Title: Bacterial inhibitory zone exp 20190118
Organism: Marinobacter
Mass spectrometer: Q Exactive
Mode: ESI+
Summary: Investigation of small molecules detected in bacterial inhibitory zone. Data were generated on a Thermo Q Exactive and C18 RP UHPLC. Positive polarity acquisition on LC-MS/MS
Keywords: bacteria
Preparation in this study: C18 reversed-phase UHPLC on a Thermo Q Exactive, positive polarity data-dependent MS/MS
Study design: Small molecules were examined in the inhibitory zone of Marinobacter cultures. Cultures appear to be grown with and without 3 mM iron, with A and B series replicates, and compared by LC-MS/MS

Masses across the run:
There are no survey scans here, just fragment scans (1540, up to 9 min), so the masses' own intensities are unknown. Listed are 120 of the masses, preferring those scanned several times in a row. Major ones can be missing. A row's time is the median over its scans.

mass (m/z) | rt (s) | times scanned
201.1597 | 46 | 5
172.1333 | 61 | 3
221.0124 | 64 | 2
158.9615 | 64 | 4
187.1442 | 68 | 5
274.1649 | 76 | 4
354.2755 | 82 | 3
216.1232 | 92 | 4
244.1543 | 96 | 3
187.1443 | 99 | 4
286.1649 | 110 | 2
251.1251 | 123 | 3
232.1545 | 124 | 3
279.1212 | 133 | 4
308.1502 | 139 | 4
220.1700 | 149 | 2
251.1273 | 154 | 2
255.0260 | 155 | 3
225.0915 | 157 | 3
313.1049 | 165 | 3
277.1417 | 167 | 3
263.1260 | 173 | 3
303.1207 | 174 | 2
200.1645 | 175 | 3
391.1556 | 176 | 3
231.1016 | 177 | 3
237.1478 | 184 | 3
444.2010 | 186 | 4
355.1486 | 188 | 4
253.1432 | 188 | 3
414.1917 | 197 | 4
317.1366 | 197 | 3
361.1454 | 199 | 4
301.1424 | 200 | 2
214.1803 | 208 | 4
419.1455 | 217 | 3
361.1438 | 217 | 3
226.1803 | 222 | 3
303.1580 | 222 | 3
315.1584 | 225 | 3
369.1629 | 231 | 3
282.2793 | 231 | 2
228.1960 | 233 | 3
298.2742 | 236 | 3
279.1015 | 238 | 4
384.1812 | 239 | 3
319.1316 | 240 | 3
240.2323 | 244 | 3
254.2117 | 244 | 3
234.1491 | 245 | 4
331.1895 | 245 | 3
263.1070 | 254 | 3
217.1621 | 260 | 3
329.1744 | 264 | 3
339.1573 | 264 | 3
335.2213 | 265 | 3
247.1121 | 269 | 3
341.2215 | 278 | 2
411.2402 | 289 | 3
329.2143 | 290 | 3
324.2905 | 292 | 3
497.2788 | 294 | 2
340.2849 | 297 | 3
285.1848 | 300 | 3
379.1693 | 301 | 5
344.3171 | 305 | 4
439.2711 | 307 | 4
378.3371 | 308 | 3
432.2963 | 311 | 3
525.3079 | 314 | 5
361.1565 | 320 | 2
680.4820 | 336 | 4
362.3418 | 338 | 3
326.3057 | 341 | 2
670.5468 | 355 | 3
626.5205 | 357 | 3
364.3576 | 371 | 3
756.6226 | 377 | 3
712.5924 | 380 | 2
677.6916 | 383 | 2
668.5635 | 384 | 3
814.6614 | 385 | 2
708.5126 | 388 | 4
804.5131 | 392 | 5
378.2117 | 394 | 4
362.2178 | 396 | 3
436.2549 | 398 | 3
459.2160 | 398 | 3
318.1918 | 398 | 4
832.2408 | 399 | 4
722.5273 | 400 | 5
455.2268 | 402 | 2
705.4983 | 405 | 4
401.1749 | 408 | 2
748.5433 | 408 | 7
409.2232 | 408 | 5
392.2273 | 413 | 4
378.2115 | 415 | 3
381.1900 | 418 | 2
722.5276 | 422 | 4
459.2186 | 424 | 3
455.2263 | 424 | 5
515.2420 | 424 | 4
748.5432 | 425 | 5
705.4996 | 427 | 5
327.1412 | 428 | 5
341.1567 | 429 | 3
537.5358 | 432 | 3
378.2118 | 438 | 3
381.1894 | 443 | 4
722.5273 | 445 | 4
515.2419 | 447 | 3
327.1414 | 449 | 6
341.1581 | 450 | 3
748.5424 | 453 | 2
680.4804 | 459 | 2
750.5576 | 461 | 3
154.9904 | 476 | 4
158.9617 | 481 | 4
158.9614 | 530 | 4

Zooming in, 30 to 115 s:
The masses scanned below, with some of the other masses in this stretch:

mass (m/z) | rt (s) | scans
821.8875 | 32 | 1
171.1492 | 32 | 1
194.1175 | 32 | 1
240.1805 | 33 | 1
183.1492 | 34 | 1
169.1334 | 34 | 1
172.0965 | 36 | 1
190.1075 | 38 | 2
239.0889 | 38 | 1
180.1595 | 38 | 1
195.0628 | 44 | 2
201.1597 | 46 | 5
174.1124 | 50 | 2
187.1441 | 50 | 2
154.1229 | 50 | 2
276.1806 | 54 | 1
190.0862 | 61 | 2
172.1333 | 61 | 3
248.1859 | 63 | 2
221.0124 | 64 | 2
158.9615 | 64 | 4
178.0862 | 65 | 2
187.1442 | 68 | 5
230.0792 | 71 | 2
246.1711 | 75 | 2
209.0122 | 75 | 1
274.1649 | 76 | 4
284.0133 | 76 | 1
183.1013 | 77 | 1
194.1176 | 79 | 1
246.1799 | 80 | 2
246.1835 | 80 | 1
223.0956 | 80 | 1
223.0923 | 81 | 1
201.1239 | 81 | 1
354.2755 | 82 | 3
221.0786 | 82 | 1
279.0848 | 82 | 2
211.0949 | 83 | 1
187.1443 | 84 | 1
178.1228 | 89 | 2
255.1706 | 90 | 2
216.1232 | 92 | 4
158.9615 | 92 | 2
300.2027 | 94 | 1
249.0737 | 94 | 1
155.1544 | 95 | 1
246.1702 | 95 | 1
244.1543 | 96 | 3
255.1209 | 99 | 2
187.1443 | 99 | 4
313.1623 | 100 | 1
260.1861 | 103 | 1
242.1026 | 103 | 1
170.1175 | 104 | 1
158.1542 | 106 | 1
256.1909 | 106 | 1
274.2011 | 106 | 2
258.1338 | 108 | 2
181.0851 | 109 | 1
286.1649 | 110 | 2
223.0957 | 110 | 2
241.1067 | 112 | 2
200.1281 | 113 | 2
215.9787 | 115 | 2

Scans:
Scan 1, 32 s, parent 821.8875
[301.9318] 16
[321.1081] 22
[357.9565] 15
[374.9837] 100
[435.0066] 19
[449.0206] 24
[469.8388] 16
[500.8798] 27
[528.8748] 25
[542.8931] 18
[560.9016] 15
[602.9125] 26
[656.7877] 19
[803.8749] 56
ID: Composition C32H24Br3KN3O6+; not identified further.
Fragment ions:
  803.8749 C32H22Br3KN3O5+ (loss of H2O)

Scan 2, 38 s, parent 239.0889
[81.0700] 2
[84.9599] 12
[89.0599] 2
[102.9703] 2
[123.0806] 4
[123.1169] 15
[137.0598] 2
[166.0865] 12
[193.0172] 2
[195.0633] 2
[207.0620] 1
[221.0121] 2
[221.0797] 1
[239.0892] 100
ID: Small ions: 89.0599 C4H9O2+, 81.0700 C6H9+.

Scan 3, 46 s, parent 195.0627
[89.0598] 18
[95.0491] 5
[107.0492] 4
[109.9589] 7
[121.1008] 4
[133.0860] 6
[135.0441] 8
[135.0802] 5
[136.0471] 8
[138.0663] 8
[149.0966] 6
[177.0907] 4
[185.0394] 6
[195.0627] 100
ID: Ion formula probably C8H12NaO4+.

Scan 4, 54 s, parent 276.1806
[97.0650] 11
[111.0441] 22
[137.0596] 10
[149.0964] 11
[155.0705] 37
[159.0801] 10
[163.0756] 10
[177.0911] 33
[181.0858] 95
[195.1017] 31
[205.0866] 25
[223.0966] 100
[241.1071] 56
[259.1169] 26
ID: Ion formula probably C13H26NO5+. The call may need more than this one scan. Some main peaks are unassigned, so the spectrum may be mixed.

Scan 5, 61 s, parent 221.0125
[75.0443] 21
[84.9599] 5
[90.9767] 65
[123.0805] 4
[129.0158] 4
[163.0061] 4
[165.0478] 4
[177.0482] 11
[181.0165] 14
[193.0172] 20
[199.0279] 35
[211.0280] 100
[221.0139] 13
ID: Mass differences fit CO to 193.0172. Small ions: 75.0443 C3H7O2+.

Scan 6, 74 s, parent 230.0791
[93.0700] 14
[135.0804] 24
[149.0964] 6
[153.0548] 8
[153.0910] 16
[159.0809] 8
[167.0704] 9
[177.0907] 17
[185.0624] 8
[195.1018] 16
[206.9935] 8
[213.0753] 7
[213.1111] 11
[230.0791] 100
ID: C11H13NNaO3+; most likely C11H13NO3 as [M+Na]+. No structure assigned. This scan alone may not settle the call.
Fragment ions:
  230.0791 precursor
  177.0907 C11H13O2+ (loss of NNaO)
  167.0704 C9H11O3+ (loss of C2H2NNa)
  159.0809 C11H11O+ (loss of H2NNaO2)
  153.0910 C9H13O2+ (loss of C2NNaO)
  153.0548 C8H9O3+ (loss of C3H4NNa)
  149.0964 C10H13O+ (loss of CNNaO2)
  135.0804 C9H11O+ (loss of C2H2NNaO2)
  93.0700 C7H9+ (loss of C4H4NNaO3)

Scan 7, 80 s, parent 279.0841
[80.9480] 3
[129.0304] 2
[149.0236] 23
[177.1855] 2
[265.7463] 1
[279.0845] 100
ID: Ion formula probably C12H16NaO6+. This ion alone may not settle the call.
Fragment ions:
  279.0845 precursor
  149.0236 C8H5O3+
  129.0304 C7H6NaO+ (loss of C5H10O5)

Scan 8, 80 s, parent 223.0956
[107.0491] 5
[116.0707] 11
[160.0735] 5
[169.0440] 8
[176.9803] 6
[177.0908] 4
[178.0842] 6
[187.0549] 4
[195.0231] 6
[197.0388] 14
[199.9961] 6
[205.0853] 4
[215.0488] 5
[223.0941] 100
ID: Ion formula probably C10H16NaO4+. This ion alone may not settle the call.

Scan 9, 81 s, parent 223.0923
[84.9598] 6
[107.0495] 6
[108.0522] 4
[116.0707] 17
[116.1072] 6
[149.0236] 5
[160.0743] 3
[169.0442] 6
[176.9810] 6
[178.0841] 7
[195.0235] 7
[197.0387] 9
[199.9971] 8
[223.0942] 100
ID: Ion formula probably C10H16NaO4+. This ion alone may not settle the call.

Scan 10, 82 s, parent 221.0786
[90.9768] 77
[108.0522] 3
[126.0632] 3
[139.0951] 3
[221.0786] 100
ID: Composition C10H14NaO4+; not identified further. This ion alone may not settle the call.

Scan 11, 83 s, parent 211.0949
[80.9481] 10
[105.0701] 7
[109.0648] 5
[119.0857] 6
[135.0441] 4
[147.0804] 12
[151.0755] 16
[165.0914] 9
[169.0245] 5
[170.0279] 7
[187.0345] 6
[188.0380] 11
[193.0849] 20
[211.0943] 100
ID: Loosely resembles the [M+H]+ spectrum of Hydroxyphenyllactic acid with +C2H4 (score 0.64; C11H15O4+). Tentative formulas, best first: C11H15O4+, score 0.68. The first would be C11H14O4 as [M+H]+. Assuming C11H15O4+: peaks explained: 193.0849 C11H13O3+, 165.0914 C10H13O2+, 151.0755 C9H11O2+, 147.0804 C10H11O+, 135.0441 C8H7O2+, 119.0857 C9H11+, 109.0648 C7H9O+, 105.0701 C8H9+. Mass differences fit H2O to 193.0849, CH2O2 + H2O to 147.0804.

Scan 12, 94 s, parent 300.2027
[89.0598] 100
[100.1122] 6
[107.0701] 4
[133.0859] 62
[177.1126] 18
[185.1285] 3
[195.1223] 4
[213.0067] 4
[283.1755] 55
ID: Best structure, with high confidence: Hexaethylene glycol, OCCOCCOCCOCCOCCOCCO (C12H26O7, [M+NH4]+). Class: Organooxygen compounds.
Candidates for C12H26O7 [M+NH4]+, with the chance of each:
  0.94 Hexaethylene glycol, OCCOCCOCCOCCOCCOCCO
  0.06 not listed
Fragment ions:
  283.1755 C12H27O7+ (loss of NH3)
  133.0859 C6H13O3+
  89.0598 C4H9O2+

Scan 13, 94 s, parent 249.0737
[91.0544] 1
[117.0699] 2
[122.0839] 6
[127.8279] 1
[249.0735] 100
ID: Composition C11H14NaO5+; not identified further. This ion alone may not settle the call.

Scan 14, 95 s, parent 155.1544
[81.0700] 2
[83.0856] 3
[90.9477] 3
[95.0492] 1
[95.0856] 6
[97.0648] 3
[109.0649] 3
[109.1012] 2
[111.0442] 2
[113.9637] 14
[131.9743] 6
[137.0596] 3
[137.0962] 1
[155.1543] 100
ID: Small ions: 109.1012 C8H13+, 95.0856 C7H11+, 83.0856 C6H11+, 81.0700 C6H9+.

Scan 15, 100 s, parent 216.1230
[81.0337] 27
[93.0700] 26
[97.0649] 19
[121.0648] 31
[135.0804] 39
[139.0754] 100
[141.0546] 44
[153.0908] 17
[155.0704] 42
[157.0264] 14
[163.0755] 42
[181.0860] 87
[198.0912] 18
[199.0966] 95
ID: C10H18NO4+; most likely C10H14O4 as [M+NH4]+. No structure assigned.
Fragment ions:
  199.0966 C10H15O4+ (loss of NH3)
  181.0860 C10H13O3+ (loss of H2O + NH3)
  163.0755 C10H11O2+ (loss of 2 H2O + NH3)
  155.0704 C8H11O3+ (loss of C2H7NO)
  153.0908 C9H13O2+ (loss of CH5NO2)
  141.0546 C7H9O3+ (loss of C3H9NO)
  139.0754 C8H11O2+ (loss of C2H7NO2)
  135.0804 C9H11O+
  121.0648 C8H9O+
  97.0649 C6H9O+ (loss of C4H9NO3)
  93.0700 C7H9+ (loss of C3H9NO4)
  81.0337 C5H5O+ (loss of C5H13NO3)

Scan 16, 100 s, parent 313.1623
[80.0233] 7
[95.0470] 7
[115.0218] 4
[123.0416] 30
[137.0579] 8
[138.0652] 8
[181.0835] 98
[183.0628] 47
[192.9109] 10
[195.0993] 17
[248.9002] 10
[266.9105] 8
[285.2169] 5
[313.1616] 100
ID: C14H26NaO6+; most likely C14H26O6 as [M+Na]+. No structure assigned.
Fragment ions:
  313.1616 precursor
  195.0993 C9H16NaO3+ (loss of C5H10O3)
  183.0628 C7H12NaO4+ (loss of C7H14O2)
  181.0835 C8H14NaO3+ (loss of C6H12O3)
  137.0579 C6H10NaO2+ (loss of C8H16O4)
  123.0416 C5H8NaO2+ (loss of C9H18O4)
  95.0470 C4H8NaO+

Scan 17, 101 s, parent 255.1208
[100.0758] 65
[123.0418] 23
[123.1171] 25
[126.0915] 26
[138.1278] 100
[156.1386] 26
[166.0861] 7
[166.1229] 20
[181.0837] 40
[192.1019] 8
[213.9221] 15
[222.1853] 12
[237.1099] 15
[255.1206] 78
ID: Composition C11H20NaO5+; not identified further. This scan alone may not settle the call.

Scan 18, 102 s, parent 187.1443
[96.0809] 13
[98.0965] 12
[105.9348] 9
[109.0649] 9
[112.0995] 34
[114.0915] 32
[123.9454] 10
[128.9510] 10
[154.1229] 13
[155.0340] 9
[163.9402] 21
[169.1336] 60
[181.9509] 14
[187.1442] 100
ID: C9H19N2O2+; most likely C9H18N2O2 as [M+H]+. No structure assigned.
Fragment ions:
  187.1442 precursor
  169.1336 C9H17N2O+ (loss of H2O)
  114.0915 C6H12NO+ (loss of C3H7NO)
  109.0649 C7H9O+
  98.0965 C6H12N+ (loss of C3H7NO2)
  96.0809 C6H10N+ (loss of C3H9NO2)

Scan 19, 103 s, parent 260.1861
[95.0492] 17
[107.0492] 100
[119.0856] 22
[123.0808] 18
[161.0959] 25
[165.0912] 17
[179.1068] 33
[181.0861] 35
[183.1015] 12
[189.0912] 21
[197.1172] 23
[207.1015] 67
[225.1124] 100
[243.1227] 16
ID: Ion formula probably C13H26NO4+. The call may need more than this one scan.
Fragment ions:
  197.1172 C11H17O3+
  183.1015 C10H15O3+
  179.1068 C11H15O2+
  165.0912 C10H13O2+
  161.0959 C11H13O+
  123.0808 C8H11O+
  119.0856 C9H11+
  107.0492 C7H7O+
  95.0492 C6H7O+

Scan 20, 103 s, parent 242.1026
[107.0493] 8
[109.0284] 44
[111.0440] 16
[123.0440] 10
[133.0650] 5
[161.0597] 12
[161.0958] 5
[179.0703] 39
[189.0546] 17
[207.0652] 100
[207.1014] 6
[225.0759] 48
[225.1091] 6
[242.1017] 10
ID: C11H16NO5+; most likely C11H12O5 as [M+NH4]+. No structure assigned.
Fragment ions:
  242.1017 precursor
  225.0759 C11H13O5+ (loss of NH3)
  207.0652 C11H11O4+ (loss of H2O + NH3)
  189.0546 C11H9O3+ (loss of 2 H2O + NH3)
  179.0703 C10H11O3+ (loss of CH5NO2)
  161.0597 C10H9O2+
  133.0650 C9H9O+ (loss of C2H7NO4)
  123.0440 C7H7O2+ (loss of C4H9NO3)
  111.0440 C6H7O2+ (loss of C5H9NO3)
  109.0284 C6H5O2+ (loss of C5H11NO3)
  107.0493 C7H7O+ (loss of C4H9NO4)

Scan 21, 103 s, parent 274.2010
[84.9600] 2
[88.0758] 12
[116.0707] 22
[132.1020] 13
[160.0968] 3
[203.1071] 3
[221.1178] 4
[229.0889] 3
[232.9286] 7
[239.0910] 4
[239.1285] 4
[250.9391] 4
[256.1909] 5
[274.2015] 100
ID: Ion formula probably C14H28NO4+.
Fragment ions:
  274.2015 precursor
  256.1909 C14H26NO3+ (loss of H2O)
  160.0968 C7H14NO3+ (loss of C7H14O)
  132.1020 C6H14NO2+ (loss of C8H14O2)
  116.0707 C5H10NO2+ (loss of C9H18O2)
  88.0758 C4H10NO+ (loss of C10H18O3)

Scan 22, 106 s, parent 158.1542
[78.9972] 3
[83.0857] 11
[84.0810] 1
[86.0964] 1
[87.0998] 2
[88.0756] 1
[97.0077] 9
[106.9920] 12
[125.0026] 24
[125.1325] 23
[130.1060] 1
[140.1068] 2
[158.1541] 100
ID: Composition C9H20NO+; not identified further.

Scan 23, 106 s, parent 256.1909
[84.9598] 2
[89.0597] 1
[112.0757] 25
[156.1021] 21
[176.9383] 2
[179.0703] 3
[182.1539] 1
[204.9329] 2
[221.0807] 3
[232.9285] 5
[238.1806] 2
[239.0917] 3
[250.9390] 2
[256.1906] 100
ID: Composition C14H26NO3+; not identified further.
Fragment ions:
  256.1906 precursor
  238.1806 C14H24NO2+ (loss of H2O)
  182.1539 C11H20NO+ (loss of C3H6O2)
  156.1021 C8H14NO2+ (loss of C6H12O)
  112.0757 C6H10NO+ (loss of C8H16O2)

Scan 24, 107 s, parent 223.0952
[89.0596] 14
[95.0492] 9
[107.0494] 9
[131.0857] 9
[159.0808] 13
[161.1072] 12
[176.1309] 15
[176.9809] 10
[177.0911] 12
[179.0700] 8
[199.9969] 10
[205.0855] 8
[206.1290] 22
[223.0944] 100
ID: C12H15O4+; most likely C12H14O4 as [M+H]+. No structure assigned.
Fragment ions:
  223.0944 precursor
  205.0855 C12H13O3+ (loss of H2O)
  179.0700 C10H11O3+ (loss of C2H4O)
  177.0911 C11H13O2+ (loss of CH2O2)
  159.0808 C11H11O+ (loss of CH2O2 + H2O)
  131.0857 C10H11+ (loss of C2H4O4)
  107.0494 C7H7O+ (loss of C5H8O3)
  95.0492 C6H7O+ (loss of C6H8O3)
  89.0596 C4H9O2+ (loss of C8H6O2)

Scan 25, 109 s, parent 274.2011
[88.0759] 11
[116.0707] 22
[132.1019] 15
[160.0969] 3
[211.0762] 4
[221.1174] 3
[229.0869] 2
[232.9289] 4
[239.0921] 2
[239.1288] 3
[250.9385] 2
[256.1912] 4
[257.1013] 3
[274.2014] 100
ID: Composition C14H28NO4+; not identified further.
Fragment ions:
  274.2014 precursor
  256.1912 C14H26NO3+ (loss of H2O)
  160.0969 C7H14NO3+ (loss of C7H14O)
  132.1019 C6H14NO2+ (loss of C8H14O2)
  116.0707 C5H10NO2+ (loss of C9H18O2)
  88.0759 C4H10NO+ (loss of C10H18O3)

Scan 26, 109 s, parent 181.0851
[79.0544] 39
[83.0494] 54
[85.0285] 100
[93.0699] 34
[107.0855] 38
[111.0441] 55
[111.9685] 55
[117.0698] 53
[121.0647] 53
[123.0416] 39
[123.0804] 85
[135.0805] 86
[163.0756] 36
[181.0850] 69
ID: Composition C10H13O3+; not identified further.
Fragment ions:
  181.0850 precursor
  163.0756 C10H11O2+ (loss of H2O)
  135.0805 C9H11O+ (loss of CH2O2)
  123.0804 C8H11O+ (loss of C2H2O2)
  121.0647 C8H9O+ (loss of C2H4O2)
  117.0698 C9H9+ (loss of CH2O2 + H2O)
  111.0441 C6H7O2+ (loss of C4H6O)
  107.0855 C8H11+ (loss of C2H2O3)
  93.0699 C7H9+ (loss of C3H4O3)
  85.0285 C4H5O2+ (loss of C6H8O)
  83.0494 C5H7O+ (loss of C5H6O2)
  79.0544 C6H7+ (loss of C4H6O3)

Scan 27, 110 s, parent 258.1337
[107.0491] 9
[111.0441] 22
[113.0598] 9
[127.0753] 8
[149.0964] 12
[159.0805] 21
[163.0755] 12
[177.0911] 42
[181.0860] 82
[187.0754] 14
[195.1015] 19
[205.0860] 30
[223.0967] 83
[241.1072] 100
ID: C12H20NO5+; most likely C12H16O5 as [M+NH4]+. No structure assigned.
Fragment ions:
  241.1072 C12H17O5+ (loss of NH3)
  223.0967 C12H15O4+ (loss of H2O + NH3)
  205.0860 C12H13O3+ (loss of 2 H2O + NH3)
  195.1015 C11H15O3+ (loss of CH5NO2)
  187.0754 C12H11O2+
  181.0860 C10H13O3+ (loss of C2H7NO2)
  177.0911 C11H13O2+
  163.0755 C10H11O2+
  159.0805 C11H11O+
  149.0964 C10H13O+ (loss of C2H7NO4)
  127.0753 C7H11O2+ (loss of C5H9NO3)
  113.0598 C6H9O2+ (loss of C6H11NO3)
  111.0441 C6H7O2+ (loss of C6H13NO3)
  107.0491 C7H7O+ (loss of C5H13NO4)

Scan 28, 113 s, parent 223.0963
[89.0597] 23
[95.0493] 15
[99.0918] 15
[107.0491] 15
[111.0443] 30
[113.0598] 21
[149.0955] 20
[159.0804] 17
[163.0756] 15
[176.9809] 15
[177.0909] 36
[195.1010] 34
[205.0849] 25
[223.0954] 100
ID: Elutes with scan 27, and the two masses fit one molecule, C12H16O5, as [M+NH4]+ there and [M+H-H2O]+ here. That would make the ion C12H15O4+.
Fragment ions:
  223.0954 precursor
  205.0849 C12H13O3+ (loss of H2O)
  195.1010 C11H15O3+ (loss of CO)
  177.0909 C11H13O2+ (loss of CH2O2)
  163.0756 C10H11O2+ (loss of C2H4O2)
  159.0804 C11H11O+ (loss of CH2O2 + H2O)
  149.0955 C10H13O+ (loss of C2H2O3)
  113.0598 C6H9O2+ (loss of C6H6O2)
  111.0443 C6H7O2+ (loss of C6H8O2)
  107.0491 C7H7O+ (loss of C5H8O3)
  95.0493 C6H7O+ (loss of C6H8O3)
  89.0597 C4H9O2+ (loss of C8H6O2)

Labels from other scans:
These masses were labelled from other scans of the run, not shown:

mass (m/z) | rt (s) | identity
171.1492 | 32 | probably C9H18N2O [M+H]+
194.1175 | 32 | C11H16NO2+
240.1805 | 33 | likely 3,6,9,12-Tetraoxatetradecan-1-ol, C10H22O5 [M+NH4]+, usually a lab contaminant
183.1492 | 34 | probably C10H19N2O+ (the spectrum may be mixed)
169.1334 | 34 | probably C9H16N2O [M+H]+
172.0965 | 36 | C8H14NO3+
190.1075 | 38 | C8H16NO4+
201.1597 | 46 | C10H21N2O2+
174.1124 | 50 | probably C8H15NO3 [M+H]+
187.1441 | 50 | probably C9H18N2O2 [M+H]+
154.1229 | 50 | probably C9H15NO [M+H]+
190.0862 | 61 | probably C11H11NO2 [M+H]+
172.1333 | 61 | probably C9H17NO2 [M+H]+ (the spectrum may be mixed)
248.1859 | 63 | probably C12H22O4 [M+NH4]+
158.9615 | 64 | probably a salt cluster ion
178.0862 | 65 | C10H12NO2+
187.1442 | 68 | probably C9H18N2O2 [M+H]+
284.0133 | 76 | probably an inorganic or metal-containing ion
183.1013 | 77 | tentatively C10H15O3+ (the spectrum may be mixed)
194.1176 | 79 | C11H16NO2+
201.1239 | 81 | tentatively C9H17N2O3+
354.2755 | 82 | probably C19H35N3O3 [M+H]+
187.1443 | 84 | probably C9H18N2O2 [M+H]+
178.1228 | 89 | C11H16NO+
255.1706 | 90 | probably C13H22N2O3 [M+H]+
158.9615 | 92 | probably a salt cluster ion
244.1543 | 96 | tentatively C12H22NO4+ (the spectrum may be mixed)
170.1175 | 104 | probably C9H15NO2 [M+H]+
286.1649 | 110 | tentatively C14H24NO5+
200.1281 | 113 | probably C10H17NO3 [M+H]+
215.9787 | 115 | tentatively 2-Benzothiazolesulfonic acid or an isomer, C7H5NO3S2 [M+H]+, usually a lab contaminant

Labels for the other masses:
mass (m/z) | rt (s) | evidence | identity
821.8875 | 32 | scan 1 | C32H24Br3KN3O6+
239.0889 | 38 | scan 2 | unknown
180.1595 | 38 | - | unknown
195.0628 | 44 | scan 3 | tentatively C8H12NaO4+
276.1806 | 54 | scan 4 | tentatively C13H26NO5+ (the spectrum may be mixed)
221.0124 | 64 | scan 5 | unknown
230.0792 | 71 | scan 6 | probably C11H13NO3 [M+Na]+
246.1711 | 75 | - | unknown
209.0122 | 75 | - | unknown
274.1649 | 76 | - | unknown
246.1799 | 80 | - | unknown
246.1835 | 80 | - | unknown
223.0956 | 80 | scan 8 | tentatively C10H16NaO4+
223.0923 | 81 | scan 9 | tentatively C10H16NaO4+
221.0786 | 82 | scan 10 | probably C10H14NaO4+
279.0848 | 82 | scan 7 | tentatively C12H16NaO6+
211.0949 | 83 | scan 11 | unknown
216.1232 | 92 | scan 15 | probably C10H14O4 [M+NH4]+
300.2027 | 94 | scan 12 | Hexaethylene glycol, C12H26O7 [M+NH4]+, usually a lab contaminant
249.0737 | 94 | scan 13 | probably C11H14NaO5+
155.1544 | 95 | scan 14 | unknown
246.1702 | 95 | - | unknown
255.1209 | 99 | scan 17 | probably C11H20NaO5+
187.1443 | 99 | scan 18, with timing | probably [M+NH4]+ of the molecule that gives 170.1175 (C9H15NO2)
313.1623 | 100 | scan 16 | probably C14H26O6 [M+Na]+
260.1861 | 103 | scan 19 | tentatively C13H26NO4+
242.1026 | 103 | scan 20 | probably C11H12O5 [M+NH4]+
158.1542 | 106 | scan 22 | probably C9H20NO+
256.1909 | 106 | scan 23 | C14H26NO3+
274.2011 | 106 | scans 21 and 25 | tentatively C14H28NO4+
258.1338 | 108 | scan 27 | probably C12H16O5 [M+NH4]+
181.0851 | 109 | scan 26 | C10H13O3+
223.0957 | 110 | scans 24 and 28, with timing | probably [M+H-H2O]+ of the molecule that gives 258.1338 (C12H16O5)
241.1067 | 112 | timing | probably [M+H]+ of the molecule that gives 258.1338 (C12H16O5)

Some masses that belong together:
- At 104 s, 2 masses probably come from one molecule, C9H15NO2: 170.1175 [M+H]+ and 187.1443 [M+NH4]+.
- At 108 s, 3 masses probably come from one molecule, C12H16O5: 258.1338 [M+NH4]+, 241.1067 [M+H]+ and 223.0957 [M+H-H2O]+.